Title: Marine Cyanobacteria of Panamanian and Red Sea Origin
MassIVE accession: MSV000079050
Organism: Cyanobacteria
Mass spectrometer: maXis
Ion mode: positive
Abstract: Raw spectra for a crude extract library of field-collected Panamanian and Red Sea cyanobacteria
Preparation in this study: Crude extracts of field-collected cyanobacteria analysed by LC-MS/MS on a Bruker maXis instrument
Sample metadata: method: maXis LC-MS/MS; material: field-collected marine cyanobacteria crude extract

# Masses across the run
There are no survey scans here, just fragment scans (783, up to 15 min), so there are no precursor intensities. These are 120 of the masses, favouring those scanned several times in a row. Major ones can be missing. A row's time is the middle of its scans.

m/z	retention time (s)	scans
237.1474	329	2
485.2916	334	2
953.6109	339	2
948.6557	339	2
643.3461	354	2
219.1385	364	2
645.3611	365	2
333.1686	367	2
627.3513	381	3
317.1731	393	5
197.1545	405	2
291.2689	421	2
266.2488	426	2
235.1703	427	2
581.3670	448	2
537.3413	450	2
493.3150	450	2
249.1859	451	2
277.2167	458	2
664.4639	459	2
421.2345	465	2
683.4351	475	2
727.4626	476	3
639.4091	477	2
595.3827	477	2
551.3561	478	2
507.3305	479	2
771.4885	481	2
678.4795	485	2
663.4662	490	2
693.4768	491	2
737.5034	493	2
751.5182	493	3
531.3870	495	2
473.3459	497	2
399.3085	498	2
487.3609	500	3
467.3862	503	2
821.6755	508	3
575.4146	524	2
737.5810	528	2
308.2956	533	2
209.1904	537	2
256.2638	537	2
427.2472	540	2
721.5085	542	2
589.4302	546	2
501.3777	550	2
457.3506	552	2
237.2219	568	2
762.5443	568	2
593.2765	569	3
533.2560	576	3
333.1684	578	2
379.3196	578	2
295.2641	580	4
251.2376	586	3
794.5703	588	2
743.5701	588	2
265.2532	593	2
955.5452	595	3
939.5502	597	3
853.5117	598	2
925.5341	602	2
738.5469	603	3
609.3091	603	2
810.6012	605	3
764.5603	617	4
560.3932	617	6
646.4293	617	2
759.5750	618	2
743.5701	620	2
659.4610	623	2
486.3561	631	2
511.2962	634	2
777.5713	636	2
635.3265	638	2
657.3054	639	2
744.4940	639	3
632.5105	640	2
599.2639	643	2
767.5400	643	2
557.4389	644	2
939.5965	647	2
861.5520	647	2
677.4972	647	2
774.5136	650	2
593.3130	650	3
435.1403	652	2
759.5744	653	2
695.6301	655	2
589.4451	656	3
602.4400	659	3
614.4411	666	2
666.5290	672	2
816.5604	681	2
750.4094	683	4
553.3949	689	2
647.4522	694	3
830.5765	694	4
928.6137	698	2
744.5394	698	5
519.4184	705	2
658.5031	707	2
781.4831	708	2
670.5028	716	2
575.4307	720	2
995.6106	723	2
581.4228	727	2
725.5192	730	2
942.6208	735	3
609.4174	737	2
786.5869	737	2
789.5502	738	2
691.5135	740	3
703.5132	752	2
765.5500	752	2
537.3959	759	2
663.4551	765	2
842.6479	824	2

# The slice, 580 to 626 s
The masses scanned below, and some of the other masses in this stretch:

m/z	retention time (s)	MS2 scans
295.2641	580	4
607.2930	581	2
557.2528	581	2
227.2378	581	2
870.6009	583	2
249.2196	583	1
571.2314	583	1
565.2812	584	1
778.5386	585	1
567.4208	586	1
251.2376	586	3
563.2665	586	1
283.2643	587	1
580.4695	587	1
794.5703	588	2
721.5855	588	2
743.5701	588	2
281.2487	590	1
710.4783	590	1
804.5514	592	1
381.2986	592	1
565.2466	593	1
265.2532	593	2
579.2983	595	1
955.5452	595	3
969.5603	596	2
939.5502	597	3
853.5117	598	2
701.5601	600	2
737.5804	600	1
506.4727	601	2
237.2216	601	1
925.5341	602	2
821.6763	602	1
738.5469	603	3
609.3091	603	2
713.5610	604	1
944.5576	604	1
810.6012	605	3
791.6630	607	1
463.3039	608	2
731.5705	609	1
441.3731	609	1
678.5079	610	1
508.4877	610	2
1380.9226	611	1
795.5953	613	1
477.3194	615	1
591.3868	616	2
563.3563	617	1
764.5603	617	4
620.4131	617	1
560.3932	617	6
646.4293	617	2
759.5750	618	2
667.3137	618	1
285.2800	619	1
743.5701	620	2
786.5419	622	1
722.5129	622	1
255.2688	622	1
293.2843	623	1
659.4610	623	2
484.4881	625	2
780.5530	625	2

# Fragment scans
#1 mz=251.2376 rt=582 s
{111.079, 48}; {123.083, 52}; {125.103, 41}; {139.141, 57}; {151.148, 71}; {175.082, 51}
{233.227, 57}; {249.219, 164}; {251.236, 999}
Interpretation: Ion formula probably C17H31O+.

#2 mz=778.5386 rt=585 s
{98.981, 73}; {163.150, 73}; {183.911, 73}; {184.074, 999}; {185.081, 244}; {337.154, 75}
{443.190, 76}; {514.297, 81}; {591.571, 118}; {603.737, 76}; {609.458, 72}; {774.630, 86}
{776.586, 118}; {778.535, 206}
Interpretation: Likely formula C44H76NO8P ([M+H]+, ion C44H77NO8P+).
Peaks: 184.074 = C5H15NO4P+; 185.081 = C9H13O4+; 337.154 = C18H26O4P+; 514.297 = C26H45NO7P+; 778.535 = C44H77NO8P+ (precursor)

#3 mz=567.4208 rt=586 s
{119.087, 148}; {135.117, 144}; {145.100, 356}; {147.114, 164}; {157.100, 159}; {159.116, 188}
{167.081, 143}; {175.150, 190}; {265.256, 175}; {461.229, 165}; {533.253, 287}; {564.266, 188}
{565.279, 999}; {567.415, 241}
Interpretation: Ion formula probably C40H55O2+. A better scan would help confirm this. Some main peaks are unassigned, so the spectrum may be mixed.

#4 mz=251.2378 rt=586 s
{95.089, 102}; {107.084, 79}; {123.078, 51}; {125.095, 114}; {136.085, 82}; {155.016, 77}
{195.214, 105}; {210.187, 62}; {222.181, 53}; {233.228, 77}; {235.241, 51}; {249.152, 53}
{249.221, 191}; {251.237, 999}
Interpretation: Ion formula probably C17H31O+. A better scan would help confirm this.

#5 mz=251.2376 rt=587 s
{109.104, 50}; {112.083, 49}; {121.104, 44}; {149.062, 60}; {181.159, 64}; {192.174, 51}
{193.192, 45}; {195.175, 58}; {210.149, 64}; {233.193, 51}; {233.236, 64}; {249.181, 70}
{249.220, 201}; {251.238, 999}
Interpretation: Ion formula probably C17H31O+. A better scan would help confirm this.

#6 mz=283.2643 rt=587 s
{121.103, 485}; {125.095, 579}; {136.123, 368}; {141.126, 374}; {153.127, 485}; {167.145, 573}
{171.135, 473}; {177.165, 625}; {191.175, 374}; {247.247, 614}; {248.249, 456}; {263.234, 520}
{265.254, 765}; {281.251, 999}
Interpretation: Ion formula C18H35O2+; adduct and structure open.

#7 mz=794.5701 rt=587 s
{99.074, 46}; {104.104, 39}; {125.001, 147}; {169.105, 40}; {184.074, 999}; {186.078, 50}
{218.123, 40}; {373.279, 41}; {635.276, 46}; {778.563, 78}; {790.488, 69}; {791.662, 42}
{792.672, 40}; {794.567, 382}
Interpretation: Likely formula C45H80NO8P ([M+H]+, ion C45H81NO8P+).
Peaks: 125.001 = C2H6O4P+; 184.074 = C5H15NO4P+; 794.567 = C45H81NO8P+ (precursor)

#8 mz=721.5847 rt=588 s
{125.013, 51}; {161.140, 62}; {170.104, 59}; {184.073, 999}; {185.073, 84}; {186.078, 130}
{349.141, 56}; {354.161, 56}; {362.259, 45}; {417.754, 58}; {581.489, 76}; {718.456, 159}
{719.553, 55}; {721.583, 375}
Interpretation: Ion formula probably C39H82N2O7P+.
Peaks: 184.073 = C5H15NO4P+; 581.489 = C32H70O6P+; 721.583 = C39H82N2O7P+ (precursor)

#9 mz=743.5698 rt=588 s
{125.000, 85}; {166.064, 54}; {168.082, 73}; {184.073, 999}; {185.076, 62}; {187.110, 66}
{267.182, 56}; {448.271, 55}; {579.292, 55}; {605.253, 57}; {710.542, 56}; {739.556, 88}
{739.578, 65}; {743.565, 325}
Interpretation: Likely the lipid SM 36:3;O3 (C41H79N2O7P, [M+H]+).
Peaks: 125.000 = C2H6O4P+; 168.082 = C12H10N+; 184.073 = C5H15NO4P+; 187.110 = C13H15O+; 743.565 = C41H80N2O7P+ (precursor)

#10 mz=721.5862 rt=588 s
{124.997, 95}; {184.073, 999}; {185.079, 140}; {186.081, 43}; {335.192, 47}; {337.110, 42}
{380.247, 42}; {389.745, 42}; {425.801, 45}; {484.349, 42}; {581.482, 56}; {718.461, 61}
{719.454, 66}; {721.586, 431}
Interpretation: Tentatively the lipid SM 34:0;O3 (C39H81N2O7P, [M+H]+). A better scan would help confirm this.
Peaks: 124.997 = C4HN2O3+; 184.073 = C5H15NO4P+; 721.586 = C39H82N2O7P+ (precursor)

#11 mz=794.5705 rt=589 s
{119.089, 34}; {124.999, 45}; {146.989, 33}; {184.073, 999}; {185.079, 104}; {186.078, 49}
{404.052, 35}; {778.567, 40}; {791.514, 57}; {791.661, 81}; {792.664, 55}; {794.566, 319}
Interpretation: Likely formula C45H80NO8P ([M+H]+, ion C45H81NO8P+). Likely class: Glycerophospholipids. A better scan would help confirm this.
Peaks: 124.999 = C2H6O4P+; 184.073 = C5H15NO4P+; 794.566 = C45H81NO8P+ (precursor)

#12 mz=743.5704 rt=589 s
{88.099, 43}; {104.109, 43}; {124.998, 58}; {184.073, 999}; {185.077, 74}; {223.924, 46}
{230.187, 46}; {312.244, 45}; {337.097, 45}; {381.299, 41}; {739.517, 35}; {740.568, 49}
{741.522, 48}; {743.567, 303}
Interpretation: Comes out with scan 10, and together they fit one molecule, C39H81N2O7P, as [M+H]+ there and [M+Na]+ here. From this scan alone: Likely the lipid SM 36:3;O3 (C41H79N2O7P, [M+H]+). A better scan would help confirm this.
Peaks: 124.998 = C4HN2O3+; 184.073 = C5H15NO4P+; 743.567 = C41H80N2O7P+ (precursor)

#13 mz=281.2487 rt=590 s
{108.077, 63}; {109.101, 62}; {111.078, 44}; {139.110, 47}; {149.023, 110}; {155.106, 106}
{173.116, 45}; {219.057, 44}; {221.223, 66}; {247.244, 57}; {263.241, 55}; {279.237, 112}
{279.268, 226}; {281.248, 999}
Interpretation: Ion formula probably C18H33O2+. A better scan would help confirm this.

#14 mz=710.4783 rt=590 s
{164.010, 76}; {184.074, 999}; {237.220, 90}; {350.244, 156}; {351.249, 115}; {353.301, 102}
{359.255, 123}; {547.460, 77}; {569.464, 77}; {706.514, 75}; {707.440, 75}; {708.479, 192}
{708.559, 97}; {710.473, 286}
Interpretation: Ion formula probably C39H69NO8P+.
Peaks: 164.010 = C4H7NO4P+; 237.220 = C16H29O+; 350.244 = C17H37NO4P+; 359.255 = C23H35O3+; 710.473 = C39H69NO8P+ (precursor)

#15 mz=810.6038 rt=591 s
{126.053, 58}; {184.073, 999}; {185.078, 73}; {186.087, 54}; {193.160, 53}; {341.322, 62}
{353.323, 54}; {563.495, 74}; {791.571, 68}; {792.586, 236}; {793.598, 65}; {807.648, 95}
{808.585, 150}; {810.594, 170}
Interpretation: Likely the lipid PC 38:4 (C46H84NO8P, [M+H]+).
Peaks: 184.073 = C5H15NO4P+; 186.087 = C5H17NO4P+; 193.160 = C13H21O+; 341.322 = C25H41+; 353.323 = C26H41+; 792.586 = C46H83NO7P+ (loss of H2O); 810.594 = C46H85NO8P+ (precursor)

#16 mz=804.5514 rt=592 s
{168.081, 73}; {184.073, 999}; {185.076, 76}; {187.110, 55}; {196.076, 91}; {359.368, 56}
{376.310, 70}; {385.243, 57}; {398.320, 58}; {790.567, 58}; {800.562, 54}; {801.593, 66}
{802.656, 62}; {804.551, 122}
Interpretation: Likely formula C46H78NO8P ([M+H]+, ion C46H79NO8P+).
Peaks: 168.081 = C12H10N+; 184.073 = C5H15NO4P+; 187.110 = C13H15O+; 359.368 = C26H47+; 804.551 = C46H79NO8P+ (precursor)

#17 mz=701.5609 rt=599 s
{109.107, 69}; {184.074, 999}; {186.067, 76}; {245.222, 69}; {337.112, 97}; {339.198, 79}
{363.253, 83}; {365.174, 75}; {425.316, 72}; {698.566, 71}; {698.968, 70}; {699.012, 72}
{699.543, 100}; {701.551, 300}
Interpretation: Likely the lipid SM 34:2;O2 (C39H77N2O6P, [M+H]+).
Peaks: 245.222 = C13H29N2O2+; 701.551 = C39H78N2O6P+ (precursor)

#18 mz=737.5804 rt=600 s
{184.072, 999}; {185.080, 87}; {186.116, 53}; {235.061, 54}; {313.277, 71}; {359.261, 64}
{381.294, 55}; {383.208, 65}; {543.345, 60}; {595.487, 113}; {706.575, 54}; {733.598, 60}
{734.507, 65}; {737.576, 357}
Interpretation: Likely formula C39H78NO8P ([M+NH4]+, ion C39H82N2O8P+).
Peaks: 184.072 = C5H15NO4P+; 185.080 = C9H13O4+; 737.576 = C39H82N2O8P+ (precursor)

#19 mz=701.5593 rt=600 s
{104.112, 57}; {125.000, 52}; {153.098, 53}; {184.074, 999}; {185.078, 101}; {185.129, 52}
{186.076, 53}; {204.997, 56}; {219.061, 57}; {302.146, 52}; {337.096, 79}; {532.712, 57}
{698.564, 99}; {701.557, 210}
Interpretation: [M+H]+ of SM 34:2;O2, C39H77N2O6P.
Peaks: 185.129 = C9H17N2O2+; 701.557 = C39H78N2O6P+ (precursor)

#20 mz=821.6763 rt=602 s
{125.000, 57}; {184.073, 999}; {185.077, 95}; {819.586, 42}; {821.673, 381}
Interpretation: Ion formula probably C45H94N2O8P+.
Peaks: 125.000 = C2H6O4P+; 184.073 = C5H15NO4P+; 821.673 = C45H94N2O8P+ (precursor)

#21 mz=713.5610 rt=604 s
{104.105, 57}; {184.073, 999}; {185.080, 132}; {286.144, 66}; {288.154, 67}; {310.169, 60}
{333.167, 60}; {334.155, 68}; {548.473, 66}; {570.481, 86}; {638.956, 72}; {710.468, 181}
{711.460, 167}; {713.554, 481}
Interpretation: Likely formula C40H77N2O6P ([M+H]+, ion C40H78N2O6P+).
Peaks: 104.105 = C5H14NO+; 184.073 = C5H15NO4P+; 334.155 = C18H25NO3P+; 713.554 = C40H78N2O6P+ (precursor)

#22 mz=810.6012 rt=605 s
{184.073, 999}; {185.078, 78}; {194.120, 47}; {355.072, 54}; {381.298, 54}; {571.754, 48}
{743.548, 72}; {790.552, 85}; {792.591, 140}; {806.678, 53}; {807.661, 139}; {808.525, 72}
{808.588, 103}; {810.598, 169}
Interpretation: Likely formula C46H84NO8P ([M+H]+, ion C46H85NO8P+).
Peaks: 184.073 = C5H15NO4P+; 381.298 = C23H41O4+; 792.591 = C46H83NO7P+ (loss of H2O); 810.598 = C46H85NO8P+ (precursor)

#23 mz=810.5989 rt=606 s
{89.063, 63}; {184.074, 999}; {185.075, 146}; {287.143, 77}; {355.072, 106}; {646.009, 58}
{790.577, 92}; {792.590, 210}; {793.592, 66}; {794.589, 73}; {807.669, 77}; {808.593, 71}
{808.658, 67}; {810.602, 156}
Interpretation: Likely the lipid PC 38:4 (C46H84NO8P, [M+H]+).
Peaks: 792.590 = C46H83NO7P+ (loss of H2O); 810.602 = C46H85NO8P+ (precursor)

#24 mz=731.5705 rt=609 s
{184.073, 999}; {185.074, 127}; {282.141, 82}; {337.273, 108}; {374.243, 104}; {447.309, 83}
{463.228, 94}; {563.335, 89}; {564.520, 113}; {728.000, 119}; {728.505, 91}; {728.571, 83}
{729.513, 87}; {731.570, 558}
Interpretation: Tentatively the lipid PC O-32:3 (C40H76NO7P, [M+NH4]+).
Peaks: 184.073 = C5H15NO4P+; 374.243 = C19H37NO4P+; 731.570 = C40H80N2O7P+ (precursor)

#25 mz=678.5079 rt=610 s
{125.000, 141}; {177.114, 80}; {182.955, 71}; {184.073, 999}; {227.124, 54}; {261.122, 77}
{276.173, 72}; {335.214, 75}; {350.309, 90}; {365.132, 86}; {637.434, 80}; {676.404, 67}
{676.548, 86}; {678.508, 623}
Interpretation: Likely formula C36H72NO8P ([M+H]+, ion C36H73NO8P+). Likely class: Glycerophospholipids.
Peaks: 125.000 = C2H6O4P+; 184.073 = C5H15NO4P+; 678.508 = C36H73NO8P+ (precursor)

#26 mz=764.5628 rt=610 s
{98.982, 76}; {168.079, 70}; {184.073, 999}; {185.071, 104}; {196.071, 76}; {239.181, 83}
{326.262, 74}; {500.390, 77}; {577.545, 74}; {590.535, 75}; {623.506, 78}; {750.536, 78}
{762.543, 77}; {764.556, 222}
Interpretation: Likely the lipid PC O-36:6 (C44H78NO7P, [M+H]+).
Peaks: 98.982 = H4O4P+; 168.079 = C5H15NO3P+; 184.073 = C5H15NO4P+; 239.181 = C18H23+; 750.536 = C43H77NO7P+ (loss of CH2); 764.556 = C44H79NO7P+ (precursor)

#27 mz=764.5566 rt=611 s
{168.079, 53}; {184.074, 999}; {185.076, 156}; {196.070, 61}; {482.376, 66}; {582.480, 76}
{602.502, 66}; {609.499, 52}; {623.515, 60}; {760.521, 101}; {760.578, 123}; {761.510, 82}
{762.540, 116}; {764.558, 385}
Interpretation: Likely formula C44H78NO7P ([M+H]+, ion C44H79NO7P+). Likely class: Glycerophospholipids.
Peaks: 168.079 = C5H15NO3P+; 482.376 = C28H53NO3P+; 609.499 = C37H70O4P+; 623.515 = C38H72O4P+; 764.558 = C44H79NO7P+ (precursor)

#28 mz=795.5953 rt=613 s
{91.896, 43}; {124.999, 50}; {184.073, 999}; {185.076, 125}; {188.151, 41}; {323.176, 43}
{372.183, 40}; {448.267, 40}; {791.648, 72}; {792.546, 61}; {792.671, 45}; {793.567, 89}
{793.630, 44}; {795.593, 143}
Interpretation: Likely the lipid SM 40:5;O3 (C45H83N2O7P, [M+H]+).
Peaks: 184.073 = C5H15NO4P+; 795.593 = C45H84N2O7P+ (precursor)

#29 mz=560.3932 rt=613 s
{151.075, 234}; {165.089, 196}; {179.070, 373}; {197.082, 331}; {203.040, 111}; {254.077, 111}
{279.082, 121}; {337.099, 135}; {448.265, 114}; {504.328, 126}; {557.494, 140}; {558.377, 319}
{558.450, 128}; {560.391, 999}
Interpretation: Likely formula C31H55NO6 ([M+Na]+, ion C31H55NNaO6+). A better scan would help confirm this.
Peaks: 165.089 = C8H14NaO2+; 179.070 = C10H11O3+; 197.082 = C10H13O4+; 448.265 = C23H39NNaO6+; 504.328 = C27H47NNaO6+ (loss of C4H8); 560.391 = C31H55NNaO6+ (precursor)

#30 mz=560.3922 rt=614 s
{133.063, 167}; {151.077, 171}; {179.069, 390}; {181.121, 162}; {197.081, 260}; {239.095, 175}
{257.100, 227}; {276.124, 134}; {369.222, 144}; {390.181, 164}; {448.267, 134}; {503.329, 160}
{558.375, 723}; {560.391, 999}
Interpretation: Likely formula C31H55NO6 ([M+Na]+, ion C31H55NNaO6+). A better scan would help confirm this.
Peaks: 133.063 = C7H10NaO+; 151.077 = C9H11O2+; 369.222 = C18H34NaO6+; 448.267 = C23H39NNaO6+; 503.329 = C28H48NaO6+ (loss of C3H7N); 560.391 = C31H55NNaO6+ (precursor)

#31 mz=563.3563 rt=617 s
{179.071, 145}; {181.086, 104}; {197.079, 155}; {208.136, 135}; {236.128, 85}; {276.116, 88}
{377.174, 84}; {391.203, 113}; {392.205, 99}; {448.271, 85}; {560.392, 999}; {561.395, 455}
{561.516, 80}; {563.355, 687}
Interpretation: Ion formula probably C30H52NaO8+. A better scan would help confirm this. Some main peaks are unassigned, so the spectrum may be mixed.

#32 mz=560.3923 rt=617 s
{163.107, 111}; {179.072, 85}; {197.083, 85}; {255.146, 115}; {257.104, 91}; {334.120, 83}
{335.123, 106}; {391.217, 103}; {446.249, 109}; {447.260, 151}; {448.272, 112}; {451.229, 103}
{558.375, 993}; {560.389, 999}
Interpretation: Ion formula probably C31H55NNaO6+. A better scan would help confirm this.

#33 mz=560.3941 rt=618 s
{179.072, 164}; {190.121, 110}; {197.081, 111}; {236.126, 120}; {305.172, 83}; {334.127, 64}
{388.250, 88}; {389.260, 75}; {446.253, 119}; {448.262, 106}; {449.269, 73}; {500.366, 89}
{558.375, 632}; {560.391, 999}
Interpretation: Likely formula C31H55NO6 ([M+Na]+, ion C31H55NNaO6+). A better scan would help confirm this.
Peaks: 179.072 = C10H11O3+; 197.081 = C10H13O4+; 334.127 = C15H21NNaO6+; 388.250 = C21H35NNaO4+; 446.253 = C23H37NNaO6+; 448.262 = C23H39NNaO6+; 500.366 = C29H51NNaO4+ (loss of C2H4O2); 560.391 = C31H55NNaO6+ (precursor)

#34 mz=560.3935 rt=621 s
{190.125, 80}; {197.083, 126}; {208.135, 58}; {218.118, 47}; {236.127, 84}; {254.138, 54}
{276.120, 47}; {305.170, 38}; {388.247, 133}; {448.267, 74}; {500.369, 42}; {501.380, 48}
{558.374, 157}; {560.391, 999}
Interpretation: Likely formula C31H55NO6 ([M+Na]+, ion C31H55NNaO6+).
Peaks: 190.125 = C12H16NO+; 197.083 = C10H13O4+; 208.135 = C12H18NO2+; 218.118 = C13H16NO2+; 305.170 = C16H26NaO4+; 388.247 = C21H35NNaO4+; 448.267 = C23H39NNaO6+; 500.369 = C29H51NNaO4+ (loss of C2H4O2); 560.391 = C31H55NNaO6+ (precursor)

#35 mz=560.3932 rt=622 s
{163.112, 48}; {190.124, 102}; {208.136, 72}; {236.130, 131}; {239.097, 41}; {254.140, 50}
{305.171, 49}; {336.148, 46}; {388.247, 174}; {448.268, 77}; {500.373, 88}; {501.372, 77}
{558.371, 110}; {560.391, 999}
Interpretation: Likely formula C31H55NO6 ([M+Na]+, ion C31H55NNaO6+). A better scan would help confirm this.
Peaks: 163.112 = C11H15O+; 190.124 = C12H16NO+; 236.130 = C13H18NO3+; 254.140 = C13H20NO4+; 305.171 = C16H26NaO4+; 388.247 = C21H35NNaO4+; 448.268 = C23H39NNaO6+; 560.391 = C31H55NNaO6+ (precursor)

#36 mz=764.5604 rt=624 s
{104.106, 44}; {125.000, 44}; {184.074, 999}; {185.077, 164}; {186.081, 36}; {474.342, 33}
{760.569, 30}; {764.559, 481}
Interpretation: Likely the lipid PC O-36:6 (C44H78NO7P, [M+H]+).
Peaks: 104.106 = C5H14NO+; 125.000 = C2H6O4P+; 764.559 = C44H79NO7P+ (precursor)

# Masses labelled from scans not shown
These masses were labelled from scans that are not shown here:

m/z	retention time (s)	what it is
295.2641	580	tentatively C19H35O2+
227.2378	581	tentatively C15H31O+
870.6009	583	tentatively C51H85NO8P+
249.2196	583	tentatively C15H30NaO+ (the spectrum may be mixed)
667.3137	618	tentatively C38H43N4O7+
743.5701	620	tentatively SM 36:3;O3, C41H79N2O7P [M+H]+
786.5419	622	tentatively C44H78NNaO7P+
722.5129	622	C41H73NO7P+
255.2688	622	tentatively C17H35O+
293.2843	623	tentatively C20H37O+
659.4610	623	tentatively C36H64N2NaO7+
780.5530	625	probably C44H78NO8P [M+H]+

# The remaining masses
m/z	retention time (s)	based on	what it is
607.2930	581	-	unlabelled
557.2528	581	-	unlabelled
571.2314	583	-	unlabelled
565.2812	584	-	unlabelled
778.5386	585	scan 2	probably C44H76NO8P [M+H]+
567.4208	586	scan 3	tentatively C40H55O2+ (the spectrum may be mixed)
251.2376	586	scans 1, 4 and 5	tentatively C17H31O+
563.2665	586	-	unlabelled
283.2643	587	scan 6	probably C18H35O2+
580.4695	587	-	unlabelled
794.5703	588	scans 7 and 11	probably C45H80NO8P [M+H]+
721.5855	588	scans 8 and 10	tentatively SM 34:0;O3, C39H81N2O7P [M+H]+
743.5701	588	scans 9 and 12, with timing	likely SM 36:3;O3, C41H79N2O7P [M+H]+, though it may just be [M+Na]+ of the molecule that gives 721.5855 (tentatively SM 34:0;O3)
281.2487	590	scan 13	tentatively C18H33O2+
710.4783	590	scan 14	tentatively C39H69NO8P+
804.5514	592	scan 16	probably C46H78NO8P [M+H]+
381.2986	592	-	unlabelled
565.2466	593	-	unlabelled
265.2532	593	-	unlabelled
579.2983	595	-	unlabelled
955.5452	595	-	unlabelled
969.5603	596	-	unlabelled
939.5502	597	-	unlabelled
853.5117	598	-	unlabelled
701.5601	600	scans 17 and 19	likely SM 34:2;O2, C39H77N2O6P [M+H]+
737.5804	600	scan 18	probably C39H78NO8P [M+NH4]+
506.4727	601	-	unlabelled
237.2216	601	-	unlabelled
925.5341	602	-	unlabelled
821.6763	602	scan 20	tentatively C45H94N2O8P+
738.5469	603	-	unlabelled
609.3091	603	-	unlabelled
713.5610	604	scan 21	probably C40H77N2O6P [M+H]+
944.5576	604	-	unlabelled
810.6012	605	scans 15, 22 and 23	likely PC 38:4, C46H84NO8P [M+H]+
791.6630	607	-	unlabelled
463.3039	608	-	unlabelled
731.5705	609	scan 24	tentatively PC O-32:3, C40H76NO7P [M+NH4]+
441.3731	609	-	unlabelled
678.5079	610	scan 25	probably C36H72NO8P [M+H]+
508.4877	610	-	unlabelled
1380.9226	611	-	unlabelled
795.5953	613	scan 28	likely SM 40:5;O3, C45H83N2O7P [M+H]+
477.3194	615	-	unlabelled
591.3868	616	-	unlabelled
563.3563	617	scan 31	tentatively C30H52NaO8+ (the spectrum may be mixed)
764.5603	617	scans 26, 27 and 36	likely PC O-36:6, C44H78NO7P [M+H]+
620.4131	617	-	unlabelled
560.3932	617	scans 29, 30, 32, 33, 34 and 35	probably C31H55NO6 [M+Na]+
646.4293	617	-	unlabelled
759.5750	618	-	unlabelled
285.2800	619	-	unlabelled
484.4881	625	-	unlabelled